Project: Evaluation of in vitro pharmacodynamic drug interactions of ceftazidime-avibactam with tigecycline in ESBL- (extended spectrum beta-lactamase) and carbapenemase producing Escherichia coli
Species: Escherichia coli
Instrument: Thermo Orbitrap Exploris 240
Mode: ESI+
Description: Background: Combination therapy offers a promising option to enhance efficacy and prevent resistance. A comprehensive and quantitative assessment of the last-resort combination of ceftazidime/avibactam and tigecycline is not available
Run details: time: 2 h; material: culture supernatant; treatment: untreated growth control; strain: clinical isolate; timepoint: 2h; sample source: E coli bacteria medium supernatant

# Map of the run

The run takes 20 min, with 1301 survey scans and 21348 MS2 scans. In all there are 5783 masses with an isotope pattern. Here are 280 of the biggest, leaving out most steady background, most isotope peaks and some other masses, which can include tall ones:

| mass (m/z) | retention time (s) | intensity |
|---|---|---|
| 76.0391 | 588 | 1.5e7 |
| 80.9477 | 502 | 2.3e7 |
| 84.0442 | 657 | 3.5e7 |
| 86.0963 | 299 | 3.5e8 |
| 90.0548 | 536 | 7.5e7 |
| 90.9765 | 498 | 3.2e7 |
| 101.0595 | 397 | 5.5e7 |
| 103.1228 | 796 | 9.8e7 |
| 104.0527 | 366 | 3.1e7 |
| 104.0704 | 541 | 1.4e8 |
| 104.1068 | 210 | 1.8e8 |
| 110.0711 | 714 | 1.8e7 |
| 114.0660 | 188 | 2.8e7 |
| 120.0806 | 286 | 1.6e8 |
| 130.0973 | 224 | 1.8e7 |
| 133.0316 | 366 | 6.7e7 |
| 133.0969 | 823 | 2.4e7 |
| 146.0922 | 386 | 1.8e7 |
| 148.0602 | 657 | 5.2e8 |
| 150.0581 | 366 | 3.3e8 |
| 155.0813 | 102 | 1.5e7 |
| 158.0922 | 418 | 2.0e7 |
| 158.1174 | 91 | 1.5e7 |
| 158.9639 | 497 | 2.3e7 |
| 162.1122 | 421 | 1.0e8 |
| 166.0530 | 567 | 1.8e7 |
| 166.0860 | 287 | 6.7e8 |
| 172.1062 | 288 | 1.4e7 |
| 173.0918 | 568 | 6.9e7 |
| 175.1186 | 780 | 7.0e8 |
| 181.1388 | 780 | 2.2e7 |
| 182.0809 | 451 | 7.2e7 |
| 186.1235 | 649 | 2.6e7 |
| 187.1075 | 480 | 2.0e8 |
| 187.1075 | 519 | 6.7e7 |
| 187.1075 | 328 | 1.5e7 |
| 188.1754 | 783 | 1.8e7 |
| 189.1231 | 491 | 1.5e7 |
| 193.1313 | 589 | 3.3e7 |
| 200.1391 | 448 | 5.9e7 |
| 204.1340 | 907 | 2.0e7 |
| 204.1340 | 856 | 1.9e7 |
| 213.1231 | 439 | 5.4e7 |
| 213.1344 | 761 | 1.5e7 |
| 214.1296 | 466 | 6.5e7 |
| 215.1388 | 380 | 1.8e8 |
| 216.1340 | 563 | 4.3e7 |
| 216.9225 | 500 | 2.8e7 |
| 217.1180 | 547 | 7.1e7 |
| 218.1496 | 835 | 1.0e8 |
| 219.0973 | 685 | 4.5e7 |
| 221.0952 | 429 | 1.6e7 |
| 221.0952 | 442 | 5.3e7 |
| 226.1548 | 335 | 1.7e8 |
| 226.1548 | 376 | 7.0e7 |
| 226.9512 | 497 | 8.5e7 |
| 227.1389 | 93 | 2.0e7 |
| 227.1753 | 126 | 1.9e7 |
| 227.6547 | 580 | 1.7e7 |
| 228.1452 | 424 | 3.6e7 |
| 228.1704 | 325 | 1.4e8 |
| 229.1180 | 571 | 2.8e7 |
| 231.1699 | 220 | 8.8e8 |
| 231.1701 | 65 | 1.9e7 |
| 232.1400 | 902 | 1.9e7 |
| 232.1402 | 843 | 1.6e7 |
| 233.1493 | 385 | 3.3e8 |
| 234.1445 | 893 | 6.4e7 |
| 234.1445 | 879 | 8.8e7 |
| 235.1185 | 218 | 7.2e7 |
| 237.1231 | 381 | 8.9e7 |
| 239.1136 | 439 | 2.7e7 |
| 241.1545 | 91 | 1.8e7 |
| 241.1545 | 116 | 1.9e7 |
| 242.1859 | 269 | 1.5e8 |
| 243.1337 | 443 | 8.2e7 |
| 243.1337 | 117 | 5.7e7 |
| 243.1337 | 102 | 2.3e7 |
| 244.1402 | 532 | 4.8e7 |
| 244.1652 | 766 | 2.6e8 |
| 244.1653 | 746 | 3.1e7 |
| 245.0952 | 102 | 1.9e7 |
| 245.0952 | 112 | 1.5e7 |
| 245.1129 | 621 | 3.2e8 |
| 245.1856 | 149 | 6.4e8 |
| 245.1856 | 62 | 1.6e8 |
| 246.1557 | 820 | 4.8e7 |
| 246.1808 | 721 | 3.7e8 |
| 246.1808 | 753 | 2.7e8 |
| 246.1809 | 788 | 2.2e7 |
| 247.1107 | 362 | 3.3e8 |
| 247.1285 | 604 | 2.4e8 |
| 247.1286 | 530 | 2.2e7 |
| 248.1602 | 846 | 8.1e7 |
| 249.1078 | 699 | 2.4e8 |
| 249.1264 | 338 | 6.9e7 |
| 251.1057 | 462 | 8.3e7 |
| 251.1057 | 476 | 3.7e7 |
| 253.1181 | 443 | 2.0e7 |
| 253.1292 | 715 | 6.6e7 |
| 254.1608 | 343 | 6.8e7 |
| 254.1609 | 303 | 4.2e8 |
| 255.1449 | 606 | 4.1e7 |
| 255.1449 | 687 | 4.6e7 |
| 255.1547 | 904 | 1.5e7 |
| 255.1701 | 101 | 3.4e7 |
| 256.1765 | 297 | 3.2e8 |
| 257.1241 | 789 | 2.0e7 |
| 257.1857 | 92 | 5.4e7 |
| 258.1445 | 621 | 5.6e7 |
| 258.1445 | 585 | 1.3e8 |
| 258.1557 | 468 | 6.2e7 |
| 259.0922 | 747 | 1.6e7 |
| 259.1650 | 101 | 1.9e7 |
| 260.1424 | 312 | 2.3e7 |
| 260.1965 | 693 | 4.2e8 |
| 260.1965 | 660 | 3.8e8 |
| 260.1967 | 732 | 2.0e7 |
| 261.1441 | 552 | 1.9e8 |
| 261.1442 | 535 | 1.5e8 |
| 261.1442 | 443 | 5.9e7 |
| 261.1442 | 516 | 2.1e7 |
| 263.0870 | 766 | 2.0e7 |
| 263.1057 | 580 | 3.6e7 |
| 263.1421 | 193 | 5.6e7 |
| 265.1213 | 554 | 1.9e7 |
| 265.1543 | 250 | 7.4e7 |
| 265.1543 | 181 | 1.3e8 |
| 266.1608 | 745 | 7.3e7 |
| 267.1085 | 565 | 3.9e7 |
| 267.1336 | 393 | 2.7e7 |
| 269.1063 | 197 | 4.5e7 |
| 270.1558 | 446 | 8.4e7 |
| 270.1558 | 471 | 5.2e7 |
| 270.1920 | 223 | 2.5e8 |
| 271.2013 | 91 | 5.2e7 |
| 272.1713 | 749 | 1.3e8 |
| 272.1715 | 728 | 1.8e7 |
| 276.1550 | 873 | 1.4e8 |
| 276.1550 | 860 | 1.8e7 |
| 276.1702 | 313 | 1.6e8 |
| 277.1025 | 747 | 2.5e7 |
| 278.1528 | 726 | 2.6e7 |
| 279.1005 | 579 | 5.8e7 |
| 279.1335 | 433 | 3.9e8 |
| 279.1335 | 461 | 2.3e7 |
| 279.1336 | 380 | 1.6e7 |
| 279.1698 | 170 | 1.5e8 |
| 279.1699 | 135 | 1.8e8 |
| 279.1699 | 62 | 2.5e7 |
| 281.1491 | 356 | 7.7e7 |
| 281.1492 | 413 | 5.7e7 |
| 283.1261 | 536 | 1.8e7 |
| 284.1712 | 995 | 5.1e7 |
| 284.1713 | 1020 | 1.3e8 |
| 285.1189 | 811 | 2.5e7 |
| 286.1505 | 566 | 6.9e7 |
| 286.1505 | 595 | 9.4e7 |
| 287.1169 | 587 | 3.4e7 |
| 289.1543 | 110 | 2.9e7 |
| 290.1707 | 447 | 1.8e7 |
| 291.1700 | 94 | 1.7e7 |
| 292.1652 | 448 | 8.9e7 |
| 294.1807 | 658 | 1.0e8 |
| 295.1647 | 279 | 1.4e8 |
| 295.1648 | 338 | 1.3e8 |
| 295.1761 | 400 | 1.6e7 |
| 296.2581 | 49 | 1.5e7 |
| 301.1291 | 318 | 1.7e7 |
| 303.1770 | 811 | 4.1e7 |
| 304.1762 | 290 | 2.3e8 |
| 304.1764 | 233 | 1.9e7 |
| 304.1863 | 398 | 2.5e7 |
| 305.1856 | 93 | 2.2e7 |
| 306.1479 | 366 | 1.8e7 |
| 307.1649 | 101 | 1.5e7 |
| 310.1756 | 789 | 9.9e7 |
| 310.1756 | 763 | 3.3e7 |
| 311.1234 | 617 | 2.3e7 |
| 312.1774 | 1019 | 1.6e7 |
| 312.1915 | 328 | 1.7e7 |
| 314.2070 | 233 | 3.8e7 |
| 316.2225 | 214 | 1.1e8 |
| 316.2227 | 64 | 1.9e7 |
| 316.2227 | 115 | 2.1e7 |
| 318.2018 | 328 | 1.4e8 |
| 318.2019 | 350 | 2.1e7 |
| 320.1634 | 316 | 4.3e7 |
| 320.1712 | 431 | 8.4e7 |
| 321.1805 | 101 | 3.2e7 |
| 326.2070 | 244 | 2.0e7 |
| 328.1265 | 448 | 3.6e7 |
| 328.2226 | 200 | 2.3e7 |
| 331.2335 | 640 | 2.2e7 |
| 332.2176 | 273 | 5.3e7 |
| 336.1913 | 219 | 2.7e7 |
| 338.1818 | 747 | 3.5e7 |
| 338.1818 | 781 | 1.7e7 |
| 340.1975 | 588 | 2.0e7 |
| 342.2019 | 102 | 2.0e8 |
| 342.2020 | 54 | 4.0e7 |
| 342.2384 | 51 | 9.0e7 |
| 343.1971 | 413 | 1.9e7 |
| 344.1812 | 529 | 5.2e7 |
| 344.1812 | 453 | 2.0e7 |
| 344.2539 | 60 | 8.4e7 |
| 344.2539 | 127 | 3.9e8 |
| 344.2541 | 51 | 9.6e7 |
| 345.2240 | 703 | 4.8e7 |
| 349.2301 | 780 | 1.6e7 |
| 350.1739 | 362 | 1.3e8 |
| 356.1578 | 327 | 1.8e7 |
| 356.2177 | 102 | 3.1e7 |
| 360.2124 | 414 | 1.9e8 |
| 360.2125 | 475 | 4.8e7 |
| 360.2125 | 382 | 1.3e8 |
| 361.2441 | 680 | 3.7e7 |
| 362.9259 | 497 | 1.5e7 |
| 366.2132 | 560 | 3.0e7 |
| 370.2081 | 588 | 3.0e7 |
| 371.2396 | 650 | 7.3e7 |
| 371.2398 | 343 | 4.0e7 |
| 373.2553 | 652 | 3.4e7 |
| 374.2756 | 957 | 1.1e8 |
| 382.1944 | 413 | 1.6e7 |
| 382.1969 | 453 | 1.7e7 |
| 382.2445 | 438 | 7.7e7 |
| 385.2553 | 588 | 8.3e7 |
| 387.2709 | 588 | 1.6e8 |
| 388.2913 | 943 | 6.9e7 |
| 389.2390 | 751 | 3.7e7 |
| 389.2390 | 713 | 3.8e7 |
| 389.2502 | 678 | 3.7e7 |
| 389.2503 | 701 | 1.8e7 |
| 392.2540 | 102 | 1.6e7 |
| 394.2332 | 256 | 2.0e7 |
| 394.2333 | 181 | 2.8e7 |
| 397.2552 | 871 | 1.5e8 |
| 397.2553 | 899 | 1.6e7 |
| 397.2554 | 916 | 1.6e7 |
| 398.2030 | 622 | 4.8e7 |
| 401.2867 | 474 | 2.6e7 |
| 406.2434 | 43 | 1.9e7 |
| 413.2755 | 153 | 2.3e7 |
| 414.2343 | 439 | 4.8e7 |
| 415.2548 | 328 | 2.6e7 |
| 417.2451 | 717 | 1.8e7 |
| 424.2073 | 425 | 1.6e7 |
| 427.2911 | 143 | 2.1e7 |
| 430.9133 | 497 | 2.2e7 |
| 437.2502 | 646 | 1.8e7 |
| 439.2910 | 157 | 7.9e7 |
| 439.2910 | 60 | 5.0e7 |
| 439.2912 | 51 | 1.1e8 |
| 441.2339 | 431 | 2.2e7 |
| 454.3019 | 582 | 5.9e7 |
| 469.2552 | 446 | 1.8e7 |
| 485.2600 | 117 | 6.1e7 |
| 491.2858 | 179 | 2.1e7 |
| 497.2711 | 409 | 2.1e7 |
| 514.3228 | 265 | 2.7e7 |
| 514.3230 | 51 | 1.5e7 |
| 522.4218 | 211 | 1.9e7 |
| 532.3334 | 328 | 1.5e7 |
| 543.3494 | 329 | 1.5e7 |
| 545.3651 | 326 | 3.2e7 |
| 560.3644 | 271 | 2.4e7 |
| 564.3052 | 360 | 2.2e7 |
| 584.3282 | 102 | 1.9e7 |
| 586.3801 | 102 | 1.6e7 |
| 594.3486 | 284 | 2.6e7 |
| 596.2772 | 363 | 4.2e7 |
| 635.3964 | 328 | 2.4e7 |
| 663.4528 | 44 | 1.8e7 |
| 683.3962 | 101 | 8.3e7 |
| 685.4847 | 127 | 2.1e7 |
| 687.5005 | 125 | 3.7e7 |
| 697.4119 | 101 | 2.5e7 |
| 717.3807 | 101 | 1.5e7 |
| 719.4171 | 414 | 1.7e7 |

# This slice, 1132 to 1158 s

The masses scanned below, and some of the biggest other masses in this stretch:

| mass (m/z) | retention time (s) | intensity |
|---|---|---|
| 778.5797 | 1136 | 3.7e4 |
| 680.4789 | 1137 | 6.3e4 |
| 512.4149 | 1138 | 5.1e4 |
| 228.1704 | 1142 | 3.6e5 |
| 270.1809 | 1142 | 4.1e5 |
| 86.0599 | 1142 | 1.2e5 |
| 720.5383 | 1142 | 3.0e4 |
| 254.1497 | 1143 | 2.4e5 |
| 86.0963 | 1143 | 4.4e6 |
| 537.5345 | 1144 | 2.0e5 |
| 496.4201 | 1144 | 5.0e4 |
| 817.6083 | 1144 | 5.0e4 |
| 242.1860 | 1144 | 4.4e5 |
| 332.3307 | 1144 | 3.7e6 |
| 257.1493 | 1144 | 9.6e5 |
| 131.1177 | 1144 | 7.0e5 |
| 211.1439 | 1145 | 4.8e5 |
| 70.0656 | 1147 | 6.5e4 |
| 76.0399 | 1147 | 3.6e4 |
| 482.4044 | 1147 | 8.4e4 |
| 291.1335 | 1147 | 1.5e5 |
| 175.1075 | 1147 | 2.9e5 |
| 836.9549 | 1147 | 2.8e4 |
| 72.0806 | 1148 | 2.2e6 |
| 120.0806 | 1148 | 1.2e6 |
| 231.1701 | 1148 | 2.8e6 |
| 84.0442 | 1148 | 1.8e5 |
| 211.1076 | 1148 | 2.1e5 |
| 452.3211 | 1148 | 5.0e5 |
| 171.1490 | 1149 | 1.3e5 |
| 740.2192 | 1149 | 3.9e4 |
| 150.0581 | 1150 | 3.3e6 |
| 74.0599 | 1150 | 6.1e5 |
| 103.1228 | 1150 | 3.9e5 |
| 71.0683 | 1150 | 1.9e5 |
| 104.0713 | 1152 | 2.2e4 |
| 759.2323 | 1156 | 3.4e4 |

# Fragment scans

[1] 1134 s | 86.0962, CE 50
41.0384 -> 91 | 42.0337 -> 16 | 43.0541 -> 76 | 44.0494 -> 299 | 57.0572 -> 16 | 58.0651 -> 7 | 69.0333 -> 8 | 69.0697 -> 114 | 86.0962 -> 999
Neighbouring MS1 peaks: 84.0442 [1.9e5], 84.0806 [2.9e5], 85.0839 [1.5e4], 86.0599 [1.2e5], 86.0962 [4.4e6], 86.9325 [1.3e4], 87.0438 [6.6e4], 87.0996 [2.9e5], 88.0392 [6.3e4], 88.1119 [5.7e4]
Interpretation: Ion formula C5H12N+; adduct and structure open. Possibly formed in the source.
Peak formulas, by exact mass: 41.0384 C3H5+; 42.0337 C2H4N+; 43.0541 C3H7+; 44.0494 C2H6N+; 69.0697 C5H9+; 86.0962 C5H12N+ (precursor)

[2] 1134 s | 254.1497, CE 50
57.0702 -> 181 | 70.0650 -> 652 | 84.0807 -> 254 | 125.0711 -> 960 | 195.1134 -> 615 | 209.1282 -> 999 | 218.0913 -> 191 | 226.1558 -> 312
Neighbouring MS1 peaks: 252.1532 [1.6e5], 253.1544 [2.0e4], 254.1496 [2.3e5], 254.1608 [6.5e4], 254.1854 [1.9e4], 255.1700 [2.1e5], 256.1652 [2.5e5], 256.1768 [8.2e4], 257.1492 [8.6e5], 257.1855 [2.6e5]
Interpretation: Ion formula C12H20N3O3+; adduct and structure open. Likely class: Carboxylic acids and derivatives.
Peak formulas, by exact mass: 57.0702 C4H9+; 70.0650 C4H8N+; 84.0807 C5H10N+; 125.0711 C6H9N2O+; 195.1134 C10H15N2O2+; 209.1282 C11H17N2O2+

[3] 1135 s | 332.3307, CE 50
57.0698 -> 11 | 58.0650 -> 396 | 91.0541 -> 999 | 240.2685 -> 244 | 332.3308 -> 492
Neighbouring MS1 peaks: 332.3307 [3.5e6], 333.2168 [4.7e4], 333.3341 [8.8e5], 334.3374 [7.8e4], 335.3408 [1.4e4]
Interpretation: Benzyl-dimethyl-tetradecylammonium, CCCCCCCCCCCCCC[N+](C)(C)Cc1ccccc1 or a close isomer (C23H42N, [M]+). Likely class: Benzene and substituted derivatives.
Peak formulas, by exact mass: 58.0650 C3H8N+; 91.0541 C7H7+; 240.2685 C16H34N+; 332.3308 C23H42N+ (precursor)

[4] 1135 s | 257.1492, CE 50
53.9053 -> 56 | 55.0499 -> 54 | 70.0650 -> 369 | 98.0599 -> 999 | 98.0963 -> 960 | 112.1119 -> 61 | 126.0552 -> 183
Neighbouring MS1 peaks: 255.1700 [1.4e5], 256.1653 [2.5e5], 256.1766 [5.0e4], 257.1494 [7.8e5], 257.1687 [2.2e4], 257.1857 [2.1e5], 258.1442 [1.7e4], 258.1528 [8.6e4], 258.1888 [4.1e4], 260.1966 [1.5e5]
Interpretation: Ion formula C12H21N2O4+; adduct and structure open. Likely class: Carboxylic acids and derivatives.
Structure candidates for C12H20N2O4 [M+H]+, most likely first: 6% CCC(C)C(NC(=O)C1CCCN1C=O)C(=O)O (in silico); 4% CC(C)CC(NC(=O)C1CCCN1C=O)C(=O)O (in silico); 90% none of these
Peak formulas, by exact mass: 70.0650 C4H8N+; 98.0599 C5H8NO+; 98.0963 C6H12N+; 112.1119 C7H14N+; 126.0552 C6H8NO2+

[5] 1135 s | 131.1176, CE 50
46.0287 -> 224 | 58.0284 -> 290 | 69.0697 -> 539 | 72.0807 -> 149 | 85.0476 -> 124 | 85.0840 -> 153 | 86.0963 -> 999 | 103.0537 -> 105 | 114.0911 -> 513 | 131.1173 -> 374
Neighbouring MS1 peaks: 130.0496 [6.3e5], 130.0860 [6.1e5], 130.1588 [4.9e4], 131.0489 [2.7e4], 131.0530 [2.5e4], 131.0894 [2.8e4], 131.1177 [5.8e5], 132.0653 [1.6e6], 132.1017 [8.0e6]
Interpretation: Ion C6H15N2O+, likely [M+H]+ of C6H14N2O; structure open. Likely class: Carboxylic acids and derivatives.
Structure candidates for C6H14N2O [M+H]+, most likely first: 45% N-(5-aminopentyl)formamide, NCCCCCNC=O; 55% none of these
Peak formulas, by exact mass: 46.0287 CH4NO+; 58.0284 C2H4NO+; 69.0697 C5H9+; 72.0807 C4H10N+; 86.0963 C5H12N+; 114.0911 C6H12NO+; 131.1173 C6H15N2O+ (precursor)

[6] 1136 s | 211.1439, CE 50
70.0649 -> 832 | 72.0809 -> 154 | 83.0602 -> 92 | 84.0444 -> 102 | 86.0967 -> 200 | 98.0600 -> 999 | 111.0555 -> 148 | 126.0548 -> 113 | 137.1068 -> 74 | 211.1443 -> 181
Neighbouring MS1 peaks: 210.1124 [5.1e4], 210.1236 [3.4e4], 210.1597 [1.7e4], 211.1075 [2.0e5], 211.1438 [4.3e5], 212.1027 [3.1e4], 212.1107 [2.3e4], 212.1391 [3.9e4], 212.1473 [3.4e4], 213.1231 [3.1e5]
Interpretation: Ion formula C11H19N2O2+; adduct and structure open. Likely class: Carboxylic acids and derivatives.
Peak formulas, by exact mass: 70.0649 C4H8N+; 72.0809 C4H10N+; 83.0602 C4H7N2+; 84.0444 C4H6NO+; 86.0967 C5H12N+; 98.0600 C5H8NO+; 111.0555 C5H7N2O+; 126.0548 C6H8NO2+; 137.1068 C8H13N2+; 211.1443 C11H19N2O2+ (precursor)

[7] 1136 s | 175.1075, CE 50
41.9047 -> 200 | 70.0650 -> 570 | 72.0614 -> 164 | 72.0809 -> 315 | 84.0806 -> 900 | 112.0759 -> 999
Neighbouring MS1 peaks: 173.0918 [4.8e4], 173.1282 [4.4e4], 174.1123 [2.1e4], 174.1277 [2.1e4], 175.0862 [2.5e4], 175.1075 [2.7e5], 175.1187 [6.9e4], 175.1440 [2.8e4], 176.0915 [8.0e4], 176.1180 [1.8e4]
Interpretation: Ion formula C7H15N2O3+; adduct and structure open. Likely class: Carboxylic acids and derivatives.
Structure candidates for C7H14N2O3 [M+H]+, most likely first: 20% N-epsilon-Formyl-L-lysine, NC(CCCCNC=O)C(=O)O; 80% none of these
Peak formulas, by exact mass: 70.0650 C4H8N+; 72.0809 C4H10N+; 84.0806 C5H10N+; 112.0759 C6H10NO+

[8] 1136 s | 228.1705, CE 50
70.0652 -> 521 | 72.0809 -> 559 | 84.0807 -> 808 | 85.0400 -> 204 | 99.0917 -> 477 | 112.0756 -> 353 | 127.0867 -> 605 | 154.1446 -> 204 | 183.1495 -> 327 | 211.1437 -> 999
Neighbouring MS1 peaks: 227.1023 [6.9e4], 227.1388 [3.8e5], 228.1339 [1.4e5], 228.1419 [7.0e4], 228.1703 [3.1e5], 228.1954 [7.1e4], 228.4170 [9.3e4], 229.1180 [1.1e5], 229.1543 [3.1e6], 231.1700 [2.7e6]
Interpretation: Ion formula C11H22N3O2+; adduct and structure open. Likely class: Carboxylic acids and derivatives.
Structure candidates for C11H21N3O2 [M+H]+, most likely first: 10% 3-(4-aminobutyl)-6-propan-2-ylpiperazine-2,5-dione, CC(C)C1NC(=O)C(CCCCN)NC1=O (in silico); 90% none of these
Peak formulas, by exact mass: 70.0652 C4H8N+; 72.0809 C4H10N+; 84.0807 C5H10N+; 85.0400 C3H5N2O+; 99.0917 C5H11N2+; 112.0756 C6H10NO+; 127.0867 C6H11N2O+; 183.1495 C10H19N2O+; 211.1437 C11H19N2O2+

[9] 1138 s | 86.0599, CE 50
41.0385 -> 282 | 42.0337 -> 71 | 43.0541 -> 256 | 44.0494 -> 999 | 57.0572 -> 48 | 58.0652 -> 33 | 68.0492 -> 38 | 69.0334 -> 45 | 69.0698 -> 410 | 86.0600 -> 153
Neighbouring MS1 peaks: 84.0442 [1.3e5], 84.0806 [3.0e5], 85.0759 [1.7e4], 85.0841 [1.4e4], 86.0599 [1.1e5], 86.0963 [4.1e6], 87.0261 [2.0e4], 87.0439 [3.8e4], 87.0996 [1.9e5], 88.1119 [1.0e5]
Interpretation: Ion C4H8NO+, likely [M+H]+ of C4H7NO; structure open.
Structure candidates for C4H7NO [M+H]+, most likely first: 10% pyrrolidin-3-one, O=C1CCNC1; 3% 2-methylazetidin-3-one, CC1NCC1=O; 87% none of these
Peak formulas, by exact mass: 41.0385 C3H5+; 42.0337 C2H4N+; 43.0541 C3H7+; 44.0494 C2H6N+; 69.0334 C4H5O+; 86.0600 C4H8NO+ (precursor)

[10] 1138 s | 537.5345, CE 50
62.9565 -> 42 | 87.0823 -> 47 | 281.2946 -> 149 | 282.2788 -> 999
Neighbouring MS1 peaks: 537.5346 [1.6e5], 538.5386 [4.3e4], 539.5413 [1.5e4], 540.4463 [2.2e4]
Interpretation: Ion formula C34H69N2O2+; adduct and structure open. Likely class: Fatty Acyls.
Peak formulas, by exact mass: 281.2946 C18H37N2+; 282.2788 C18H36NO+

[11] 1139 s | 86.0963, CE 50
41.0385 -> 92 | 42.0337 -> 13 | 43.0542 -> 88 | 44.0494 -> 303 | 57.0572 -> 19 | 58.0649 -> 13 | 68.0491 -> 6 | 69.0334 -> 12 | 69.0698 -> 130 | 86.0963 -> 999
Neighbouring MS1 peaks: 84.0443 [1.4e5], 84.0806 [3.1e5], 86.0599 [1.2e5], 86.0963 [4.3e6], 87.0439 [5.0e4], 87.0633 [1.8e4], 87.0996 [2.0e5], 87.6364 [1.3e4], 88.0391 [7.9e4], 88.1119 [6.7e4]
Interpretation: Ion formula C5H12N+; adduct and structure open. Possibly formed in the source.
Peak formulas, by exact mass: 41.0385 C3H5+; 42.0337 C2H4N+; 43.0542 C3H7+; 44.0494 C2H6N+; 58.0649 C3H8N+; 69.0698 C5H9+; 86.0963 C5H12N+ (precursor)

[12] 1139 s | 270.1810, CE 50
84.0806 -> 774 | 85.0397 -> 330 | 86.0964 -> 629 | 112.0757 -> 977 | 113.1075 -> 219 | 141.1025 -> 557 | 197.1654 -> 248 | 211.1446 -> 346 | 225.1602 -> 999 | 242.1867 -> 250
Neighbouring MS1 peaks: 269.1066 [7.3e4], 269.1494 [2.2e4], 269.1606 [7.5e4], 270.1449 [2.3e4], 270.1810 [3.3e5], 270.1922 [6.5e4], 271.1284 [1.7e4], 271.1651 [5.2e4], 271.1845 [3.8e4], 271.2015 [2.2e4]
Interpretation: Ion formula C13H24N3O3+; adduct and structure open. Likely class: Carboxylic acids and derivatives.
Peak formulas, by exact mass: 84.0806 C5H10N+; 85.0397 C3H5N2O+; 86.0964 C5H12N+; 112.0757 C6H10NO+; 113.1075 C6H13N2+; 141.1025 C7H13N2O+; 197.1654 C11H21N2O+; 211.1446 C11H19N2O2+; 225.1602 C12H21N2O2+; 242.1867 C12H24N3O2+

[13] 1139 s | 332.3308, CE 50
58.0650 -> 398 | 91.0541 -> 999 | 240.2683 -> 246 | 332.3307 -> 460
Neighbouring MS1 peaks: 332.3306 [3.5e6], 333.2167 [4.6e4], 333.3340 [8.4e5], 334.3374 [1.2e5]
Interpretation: Benzyl-dimethyl-tetradecylammonium, CCCCCCCCCCCCCC[N+](C)(C)Cc1ccccc1 or a close isomer (C23H42N, [M]+). Likely class: Benzene and substituted derivatives.
Peak formulas, by exact mass: 58.0650 C3H8N+; 91.0541 C7H7+; 240.2683 C16H34N+; 332.3307 C23H42N+ (precursor)

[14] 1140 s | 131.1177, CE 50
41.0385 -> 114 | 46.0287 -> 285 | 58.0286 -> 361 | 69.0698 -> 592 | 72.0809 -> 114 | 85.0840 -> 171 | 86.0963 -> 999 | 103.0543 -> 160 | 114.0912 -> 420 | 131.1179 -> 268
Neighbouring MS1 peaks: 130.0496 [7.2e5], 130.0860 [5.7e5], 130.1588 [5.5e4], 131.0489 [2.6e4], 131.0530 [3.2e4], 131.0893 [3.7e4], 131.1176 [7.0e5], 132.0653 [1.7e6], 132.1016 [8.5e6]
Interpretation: Ion C6H15N2O+, likely [M+H]+ of C6H14N2O; structure open. Likely class: Carboxylic acids and derivatives.
Structure candidates for C6H14N2O [M+H]+, most likely first: 45% N-(5-aminopentyl)formamide, NCCCCCNC=O; 55% none of these
Peak formulas, by exact mass: 41.0385 C3H5+; 46.0287 CH4NO+; 58.0286 C2H4NO+; 69.0698 C5H9+; 72.0809 C4H10N+; 86.0963 C5H12N+; 114.0912 C6H12NO+; 131.1179 C6H15N2O+ (precursor)

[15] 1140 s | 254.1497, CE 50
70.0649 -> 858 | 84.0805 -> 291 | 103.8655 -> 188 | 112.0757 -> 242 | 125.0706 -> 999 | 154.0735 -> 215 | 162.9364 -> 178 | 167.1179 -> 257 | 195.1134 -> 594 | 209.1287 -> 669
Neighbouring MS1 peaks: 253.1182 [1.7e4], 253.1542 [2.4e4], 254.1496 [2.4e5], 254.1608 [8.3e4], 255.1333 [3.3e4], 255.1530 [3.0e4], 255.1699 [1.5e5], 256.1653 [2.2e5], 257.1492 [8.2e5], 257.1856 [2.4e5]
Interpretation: Ion formula C12H20N3O3+; adduct and structure open. Likely class: Carboxylic acids and derivatives.
Peak formulas, by exact mass: 70.0649 C4H8N+; 84.0805 C5H10N+; 112.0757 C6H10NO+; 125.0706 C6H9N2O+; 154.0735 C7H10N2O2+•; 167.1179 C9H15N2O+; 195.1134 C10H15N2O2+; 209.1287 C11H17N2O2+

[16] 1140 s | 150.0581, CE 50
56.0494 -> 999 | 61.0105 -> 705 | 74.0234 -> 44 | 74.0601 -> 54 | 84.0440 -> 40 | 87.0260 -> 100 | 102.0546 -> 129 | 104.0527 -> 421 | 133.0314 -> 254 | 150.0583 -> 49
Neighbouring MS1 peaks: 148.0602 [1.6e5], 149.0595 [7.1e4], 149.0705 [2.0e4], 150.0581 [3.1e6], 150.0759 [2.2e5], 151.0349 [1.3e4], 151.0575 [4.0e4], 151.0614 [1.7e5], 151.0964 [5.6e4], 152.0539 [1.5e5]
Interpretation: Level 2: Methionine | C5H11NO2S | [M+H]+ | O=C(O)C(N)CCSC. Belongs to Organic acids and derivatives > Carboxylic acids and derivatives.
Peak formulas, by exact mass: 56.0494 C3H6N+; 61.0105 C2H5S+; 74.0234 C2H4NO2+; 74.0601 C3H8NO+; 84.0440 C4H6NO+; 87.0260 C4H7S+; 102.0546 C4H8NO2+; 104.0527 C4H10NS+; 133.0314 C5H9O2S+; 150.0583 C5H12NO2S+ (precursor)

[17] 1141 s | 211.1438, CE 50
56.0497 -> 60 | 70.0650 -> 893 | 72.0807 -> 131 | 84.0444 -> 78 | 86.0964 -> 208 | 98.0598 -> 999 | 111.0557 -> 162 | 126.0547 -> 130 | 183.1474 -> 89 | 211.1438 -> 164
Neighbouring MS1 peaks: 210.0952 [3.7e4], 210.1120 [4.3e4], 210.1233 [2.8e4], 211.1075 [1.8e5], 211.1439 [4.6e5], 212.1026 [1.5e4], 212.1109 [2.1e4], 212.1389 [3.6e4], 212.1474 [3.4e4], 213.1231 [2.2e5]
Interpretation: Ion formula C11H19N2O2+; adduct and structure open. Likely class: Carboxylic acids and derivatives.
Peak formulas, by exact mass: 56.0497 C3H6N+; 70.0650 C4H8N+; 72.0807 C4H10N+; 84.0444 C4H6NO+; 86.0964 C5H12N+; 98.0598 C5H8NO+; 111.0557 C5H7N2O+; 126.0547 C6H8NO2+; 211.1438 C11H19N2O2+ (precursor)

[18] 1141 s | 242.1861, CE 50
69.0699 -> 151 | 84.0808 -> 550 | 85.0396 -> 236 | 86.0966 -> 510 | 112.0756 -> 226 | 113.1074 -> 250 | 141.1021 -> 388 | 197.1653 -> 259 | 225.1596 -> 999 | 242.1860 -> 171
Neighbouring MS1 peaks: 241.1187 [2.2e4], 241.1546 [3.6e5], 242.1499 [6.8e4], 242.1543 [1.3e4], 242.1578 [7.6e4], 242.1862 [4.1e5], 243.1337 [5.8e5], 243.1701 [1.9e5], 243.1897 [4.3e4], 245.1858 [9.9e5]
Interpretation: Ion formula C12H24N3O2+; adduct and structure open.
Peak formulas, by exact mass: 69.0699 C5H9+; 84.0808 C5H10N+; 85.0396 C3H5N2O+; 86.0966 C5H12N+; 112.0756 C6H10NO+; 113.1074 C6H13N2+; 141.1021 C7H13N2O+; 197.1653 C11H21N2O+; 225.1596 C12H21N2O2+; 242.1860 C12H24N3O2+ (precursor)

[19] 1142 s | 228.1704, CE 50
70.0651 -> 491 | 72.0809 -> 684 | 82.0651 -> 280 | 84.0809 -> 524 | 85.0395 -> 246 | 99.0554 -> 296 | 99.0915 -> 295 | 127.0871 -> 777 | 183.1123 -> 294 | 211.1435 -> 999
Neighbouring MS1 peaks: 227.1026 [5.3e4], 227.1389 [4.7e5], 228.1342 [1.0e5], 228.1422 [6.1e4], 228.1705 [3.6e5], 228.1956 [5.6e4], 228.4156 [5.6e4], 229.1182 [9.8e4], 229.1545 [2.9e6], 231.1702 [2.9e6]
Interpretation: Ion formula C11H22N3O2+; adduct and structure open.
Peak formulas, by exact mass: 70.0651 C4H8N+; 72.0809 C4H10N+; 82.0651 C5H8N+; 84.0809 C5H10N+; 85.0395 C3H5N2O+; 99.0554 C4H7N2O+; 99.0915 C5H11N2+; 127.0871 C6H11N2O+; 183.1123 C9H15N2O2+; 211.1435 C11H19N2O2+

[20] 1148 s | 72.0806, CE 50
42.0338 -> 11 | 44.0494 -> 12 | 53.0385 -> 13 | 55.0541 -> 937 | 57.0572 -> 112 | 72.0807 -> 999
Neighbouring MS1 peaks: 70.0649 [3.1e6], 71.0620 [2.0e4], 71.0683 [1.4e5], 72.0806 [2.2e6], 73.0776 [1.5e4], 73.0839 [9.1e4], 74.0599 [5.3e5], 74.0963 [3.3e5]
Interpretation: Ion formula C4H10N+; adduct and structure open.
Peak formulas, by exact mass: 55.0541 C4H7+; 72.0807 C4H10N+ (precursor)

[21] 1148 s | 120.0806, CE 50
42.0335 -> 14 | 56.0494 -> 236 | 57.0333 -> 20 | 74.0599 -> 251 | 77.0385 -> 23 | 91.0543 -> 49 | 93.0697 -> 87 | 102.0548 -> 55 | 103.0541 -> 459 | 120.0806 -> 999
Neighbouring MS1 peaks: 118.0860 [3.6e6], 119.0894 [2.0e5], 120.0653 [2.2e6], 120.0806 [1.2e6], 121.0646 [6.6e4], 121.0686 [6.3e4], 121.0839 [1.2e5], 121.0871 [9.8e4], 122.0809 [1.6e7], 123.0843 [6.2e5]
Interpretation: Ion formula C8H10N+; adduct and structure open. Possibly formed in the source.
Peak formulas, by exact mass: 56.0494 C3H6N+; 77.0385 C6H5+; 91.0543 C7H7+; 93.0697 C7H9+; 103.0541 C8H7+; 120.0806 C8H10N+ (precursor)

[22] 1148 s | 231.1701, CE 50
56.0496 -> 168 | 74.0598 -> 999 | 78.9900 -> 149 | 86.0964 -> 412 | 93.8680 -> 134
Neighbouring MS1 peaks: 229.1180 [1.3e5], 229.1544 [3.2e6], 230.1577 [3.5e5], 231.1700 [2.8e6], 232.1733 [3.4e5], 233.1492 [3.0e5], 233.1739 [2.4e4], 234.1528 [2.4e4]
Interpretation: Ion formula C11H23N2O3+; adduct and structure open.
Peak formulas, by exact mass: 56.0496 C3H6N+; 74.0598 C3H8NO+; 86.0964 C5H12N+

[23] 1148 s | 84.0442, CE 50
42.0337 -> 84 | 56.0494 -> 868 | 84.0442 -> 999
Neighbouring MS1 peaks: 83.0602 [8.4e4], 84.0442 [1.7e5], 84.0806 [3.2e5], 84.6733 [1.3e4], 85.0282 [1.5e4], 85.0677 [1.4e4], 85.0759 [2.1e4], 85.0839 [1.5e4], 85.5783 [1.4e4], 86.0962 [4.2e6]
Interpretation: Ion formula C4H6NO+; adduct and structure open. Possibly formed in the source.
Peak formulas, by exact mass: 42.0337 C2H4N+; 56.0494 C3H6N+; 84.0442 C4H6NO+ (precursor)

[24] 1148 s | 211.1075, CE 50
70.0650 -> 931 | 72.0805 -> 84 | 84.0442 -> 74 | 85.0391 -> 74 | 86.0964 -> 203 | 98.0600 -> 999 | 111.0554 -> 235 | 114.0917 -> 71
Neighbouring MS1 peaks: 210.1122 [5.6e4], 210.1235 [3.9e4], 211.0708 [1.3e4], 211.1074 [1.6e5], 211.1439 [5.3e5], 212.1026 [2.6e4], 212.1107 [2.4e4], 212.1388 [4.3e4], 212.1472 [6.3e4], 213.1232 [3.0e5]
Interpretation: Ion formula C10H15N2O3+; adduct and structure open.
Structure candidates for C10H14N2O3 [M+H]+, most likely first: 10% Cyclic-Pro-hyp, O=C1C2CC(O)CN2C(=O)C2CCCN12; 90% none of these
Peak formulas, by exact mass: 70.0650 C4H8N+; 72.0805 C4H10N+; 84.0442 C4H6NO+; 85.0391 C3H5N2O+; 86.0964 C5H12N+; 98.0600 C5H8NO+; 111.0554 C5H7N2O+; 114.0917 C6H12NO+

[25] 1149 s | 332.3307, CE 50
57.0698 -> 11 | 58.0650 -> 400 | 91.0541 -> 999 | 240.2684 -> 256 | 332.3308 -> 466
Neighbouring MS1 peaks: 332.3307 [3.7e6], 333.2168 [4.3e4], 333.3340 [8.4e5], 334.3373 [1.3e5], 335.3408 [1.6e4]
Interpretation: Benzyl-dimethyl-tetradecylammonium, CCCCCCCCCCCCCC[N+](C)(C)Cc1ccccc1 or a close isomer (C23H42N, [M]+). Likely class: Benzene and substituted derivatives.
Peak formulas, by exact mass: 58.0650 C3H8N+; 91.0541 C7H7+; 240.2684 C16H34N+; 332.3308 C23H42N+ (precursor)

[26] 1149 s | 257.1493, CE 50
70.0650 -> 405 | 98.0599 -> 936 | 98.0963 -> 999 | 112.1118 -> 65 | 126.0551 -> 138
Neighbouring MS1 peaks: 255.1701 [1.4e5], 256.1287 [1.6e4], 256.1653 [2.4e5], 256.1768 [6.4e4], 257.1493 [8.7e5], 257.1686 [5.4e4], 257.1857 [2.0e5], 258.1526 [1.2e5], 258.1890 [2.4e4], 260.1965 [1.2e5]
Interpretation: Ion formula C12H21N2O4+; adduct and structure open. Likely class: Carboxylic acids and derivatives.
Structure candidates for C12H20N2O4 [M+H]+, most likely first: 6% CCC(C)C(NC(=O)C1CCCN1C=O)C(=O)O (in silico); 4% CC(C)CC(NC(=O)C1CCCN1C=O)C(=O)O (in silico); 90% none of these
Peak formulas, by exact mass: 70.0650 C4H8N+; 98.0599 C5H8NO+; 98.0963 C6H12N+; 112.1118 C7H14N+; 126.0551 C6H8NO2+

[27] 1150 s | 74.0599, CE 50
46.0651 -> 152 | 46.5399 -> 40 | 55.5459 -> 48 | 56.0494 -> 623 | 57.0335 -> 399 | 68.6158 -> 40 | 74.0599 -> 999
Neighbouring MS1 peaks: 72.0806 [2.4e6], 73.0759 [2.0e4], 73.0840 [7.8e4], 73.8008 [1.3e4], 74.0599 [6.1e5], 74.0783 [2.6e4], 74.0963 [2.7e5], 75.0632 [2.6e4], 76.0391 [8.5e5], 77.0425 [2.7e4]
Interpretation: Ion C3H8NO+, likely [M+H]+ of C3H7NO; structure open.
Structure candidates for C3H7NO [M+H]+, most likely first: 39% Aminoacetone, CC(=O)CN; 9% Propanamide, CCC(N)=O; 3% 2-aminoprop-2-en-1-ol, C=C(N)CO; 49% none of these
Peak formulas, by exact mass: 46.0651 C2H8N+; 56.0494 C3H6N+; 57.0335 C3H5O+; 74.0599 C3H8NO+ (precursor)

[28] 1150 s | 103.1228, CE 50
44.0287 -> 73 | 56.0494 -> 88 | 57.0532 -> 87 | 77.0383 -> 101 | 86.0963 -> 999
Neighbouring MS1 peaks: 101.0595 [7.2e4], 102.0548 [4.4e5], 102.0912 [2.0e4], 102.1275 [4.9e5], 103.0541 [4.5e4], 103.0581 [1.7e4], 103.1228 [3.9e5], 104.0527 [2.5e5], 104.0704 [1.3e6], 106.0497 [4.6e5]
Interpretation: [M+H]+ of C5H14N2, probably Cadaverine, NCCCCCN. Likely class: Organonitrogen compounds.
Structure candidates for C5H14N2 [M+H]+, most likely first: 84% Cadaverine, NCCCCCN; 16% none of these
Peak formulas, by exact mass: 56.0494 C3H6N+; 86.0963 C5H12N+

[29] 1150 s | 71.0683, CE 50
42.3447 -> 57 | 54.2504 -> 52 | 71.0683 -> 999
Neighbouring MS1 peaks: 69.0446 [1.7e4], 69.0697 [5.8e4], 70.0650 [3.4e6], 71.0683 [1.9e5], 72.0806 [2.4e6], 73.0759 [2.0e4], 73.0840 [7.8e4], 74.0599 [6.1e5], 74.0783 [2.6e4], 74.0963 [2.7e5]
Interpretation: Ion formula C4H8N+; adduct and structure open. The selected precursor is its M+1 isotope peak.

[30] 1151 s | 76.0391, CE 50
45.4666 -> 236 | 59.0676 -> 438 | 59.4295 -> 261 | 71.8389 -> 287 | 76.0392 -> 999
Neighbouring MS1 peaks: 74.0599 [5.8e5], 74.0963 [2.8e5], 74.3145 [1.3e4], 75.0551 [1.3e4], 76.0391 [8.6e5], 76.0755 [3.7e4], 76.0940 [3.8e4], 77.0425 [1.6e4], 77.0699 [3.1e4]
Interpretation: Ion formula probably C2H6NO2+. This scan alone may not settle the call.

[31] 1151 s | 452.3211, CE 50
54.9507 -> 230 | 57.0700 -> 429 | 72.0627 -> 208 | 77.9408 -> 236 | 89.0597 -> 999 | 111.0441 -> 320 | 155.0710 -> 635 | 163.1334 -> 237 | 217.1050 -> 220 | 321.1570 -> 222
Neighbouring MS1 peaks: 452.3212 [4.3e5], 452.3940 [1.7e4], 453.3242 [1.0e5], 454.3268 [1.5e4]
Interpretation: [M+NH4]+ of C22H42O8; best candidate, uncertain: Bis[2-(2-butoxyethoxy)ethyl] hexandioate, CCCCOCCOCCOC(=O)CCCCC(=O)OCCOCCOCCCC. This scan alone may not settle the call.
Structure candidates for C22H42O8 [M+NH4]+, most likely first: 56% Bis[2-(2-butoxyethoxy)ethyl] hexandioate, CCCCOCCOCCOC(=O)CCCCC(=O)OCCOCCOCCCC; 13% CCCCCCCCCCCC(=O)OCC(O)C1OCC(OCCO)C1OCCO; 31% none of these
Peak formulas, by exact mass: 57.0700 C4H9+; 89.0597 C4H9O2+; 111.0441 C6H7O2+; 155.0710 C8H11O3+; 163.1334 C8H19O3+

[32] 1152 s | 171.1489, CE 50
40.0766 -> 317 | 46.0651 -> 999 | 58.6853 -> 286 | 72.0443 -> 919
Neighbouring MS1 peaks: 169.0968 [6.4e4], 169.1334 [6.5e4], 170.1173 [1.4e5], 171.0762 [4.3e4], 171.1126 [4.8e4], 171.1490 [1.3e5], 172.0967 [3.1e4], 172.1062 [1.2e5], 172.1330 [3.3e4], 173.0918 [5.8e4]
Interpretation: Ion formula C9H19N2O+; adduct and structure open. This scan alone may not settle the call.
Peak formulas, by exact mass: 46.0651 C2H8N+; 72.0443 C3H6NO+

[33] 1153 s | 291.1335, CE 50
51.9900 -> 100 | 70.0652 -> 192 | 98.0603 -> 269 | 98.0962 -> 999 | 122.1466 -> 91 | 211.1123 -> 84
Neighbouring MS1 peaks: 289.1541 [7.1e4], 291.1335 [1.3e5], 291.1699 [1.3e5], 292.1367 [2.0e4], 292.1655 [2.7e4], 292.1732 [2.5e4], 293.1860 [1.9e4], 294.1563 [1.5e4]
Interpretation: Ion C15H19N2O4+, likely [M+H]+ of C15H18N2O4; structure open. The spectrum may be mixed.
Peak formulas, by exact mass: 70.0652 C4H8N+; 98.0603 C5H8NO+; 98.0962 C6H12N+

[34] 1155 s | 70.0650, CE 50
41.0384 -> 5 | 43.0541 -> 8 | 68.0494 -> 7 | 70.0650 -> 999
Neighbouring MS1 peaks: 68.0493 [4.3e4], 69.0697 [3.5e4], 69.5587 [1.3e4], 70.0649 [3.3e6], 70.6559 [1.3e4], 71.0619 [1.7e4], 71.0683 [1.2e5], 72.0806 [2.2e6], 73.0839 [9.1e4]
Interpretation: Ion formula C4H8N+; adduct and structure open.
Peak formulas, by exact mass: 41.0384 C3H5+; 43.0541 C3H7+; 70.0650 C4H8N+ (precursor)

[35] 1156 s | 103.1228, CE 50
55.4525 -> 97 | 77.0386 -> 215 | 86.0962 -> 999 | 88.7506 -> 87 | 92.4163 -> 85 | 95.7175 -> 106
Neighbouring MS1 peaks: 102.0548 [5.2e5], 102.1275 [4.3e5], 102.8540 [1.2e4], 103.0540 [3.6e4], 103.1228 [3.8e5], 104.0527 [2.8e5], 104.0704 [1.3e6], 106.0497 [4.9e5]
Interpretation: [M+H]+ of C5H14N2, probably Cadaverine, NCCCCCN. Likely class: Organonitrogen compounds.
Structure candidates for C5H14N2 [M+H]+, most likely first: 85% Cadaverine, NCCCCCN; 15% none of these
Peak formulas, by exact mass: 86.0962 C5H12N+

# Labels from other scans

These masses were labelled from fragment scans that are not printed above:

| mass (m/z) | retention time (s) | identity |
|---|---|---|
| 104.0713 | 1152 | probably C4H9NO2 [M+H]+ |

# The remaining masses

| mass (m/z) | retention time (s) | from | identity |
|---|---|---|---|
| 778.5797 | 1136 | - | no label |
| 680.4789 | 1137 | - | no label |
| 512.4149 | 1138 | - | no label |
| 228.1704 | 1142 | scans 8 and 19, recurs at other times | C11H22N3O2+ (perhaps background, or a peak's tail) |
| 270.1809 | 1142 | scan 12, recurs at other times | C13H24N3O3+ (perhaps background, or a peak's tail) |
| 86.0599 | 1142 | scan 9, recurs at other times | probably C4H7NO [M+H]+ (perhaps background, or a peak's tail) |
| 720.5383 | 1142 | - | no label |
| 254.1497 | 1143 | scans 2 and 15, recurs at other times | C12H20N3O3+ (perhaps background, or a peak's tail) |
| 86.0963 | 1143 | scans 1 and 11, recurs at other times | C5H12N+ (perhaps background, or a peak's tail) |
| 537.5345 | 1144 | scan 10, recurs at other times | C34H69N2O2+ (perhaps background, or a peak's tail) |
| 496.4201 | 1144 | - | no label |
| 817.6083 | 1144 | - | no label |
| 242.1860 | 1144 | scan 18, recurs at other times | C12H24N3O2+ (perhaps background, or a peak's tail) |
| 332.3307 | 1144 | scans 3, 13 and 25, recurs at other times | Benzyl-dimethyl-tetradecylammonium or an isomer, C23H42N [M]+, usually a lab contaminant (perhaps background, or a peak's tail) |
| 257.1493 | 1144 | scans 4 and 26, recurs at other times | C12H21N2O4+ (perhaps background, or a peak's tail) |
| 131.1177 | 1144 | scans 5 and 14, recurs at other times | probably C6H14N2O [M+H]+ (perhaps background, or a peak's tail) |
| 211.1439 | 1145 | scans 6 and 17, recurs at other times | C11H19N2O2+ (perhaps background, or a peak's tail) |
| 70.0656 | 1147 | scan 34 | C4H8N+ |
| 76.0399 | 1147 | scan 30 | tentatively C2H6NO2+ |
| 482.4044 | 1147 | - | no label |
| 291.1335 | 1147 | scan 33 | probably C15H18N2O4 [M+H]+ (the spectrum may be mixed) |
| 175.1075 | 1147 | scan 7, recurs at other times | C7H15N2O3+ (perhaps background, or a peak's tail) |
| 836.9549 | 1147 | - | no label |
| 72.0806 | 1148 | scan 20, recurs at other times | C4H10N+ (perhaps background, or a peak's tail) |
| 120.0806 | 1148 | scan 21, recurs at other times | C8H10N+ (perhaps background, or a peak's tail) |
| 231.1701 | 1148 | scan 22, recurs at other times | C11H23N2O3+ (perhaps background, or a peak's tail) |
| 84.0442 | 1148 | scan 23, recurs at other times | C4H6NO+ (perhaps background, or a peak's tail) |
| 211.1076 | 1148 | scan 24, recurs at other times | C10H15N2O3+ (perhaps background, or a peak's tail) |
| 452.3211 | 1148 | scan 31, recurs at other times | tentatively Bis[2-(2-butoxyethoxy)ethyl] hexandioate, C22H42O8 [M+NH4]+, usually a lab contaminant (perhaps background, or a peak's tail) |
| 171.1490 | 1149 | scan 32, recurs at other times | probably C9H19N2O+ (perhaps background, or a peak's tail) |
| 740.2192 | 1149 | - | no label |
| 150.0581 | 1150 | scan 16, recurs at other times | putatively Methionine, C5H11NO2S [M+H]+ (perhaps background, or a peak's tail) |
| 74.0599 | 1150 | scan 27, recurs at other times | probably C3H7NO [M+H]+ (perhaps background, or a peak's tail) |
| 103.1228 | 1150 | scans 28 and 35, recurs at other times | likely Cadaverine, C5H14N2 [M+H]+ (perhaps background, or a peak's tail) |
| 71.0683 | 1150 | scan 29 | perhaps an isotope peak of C4H8N+ |
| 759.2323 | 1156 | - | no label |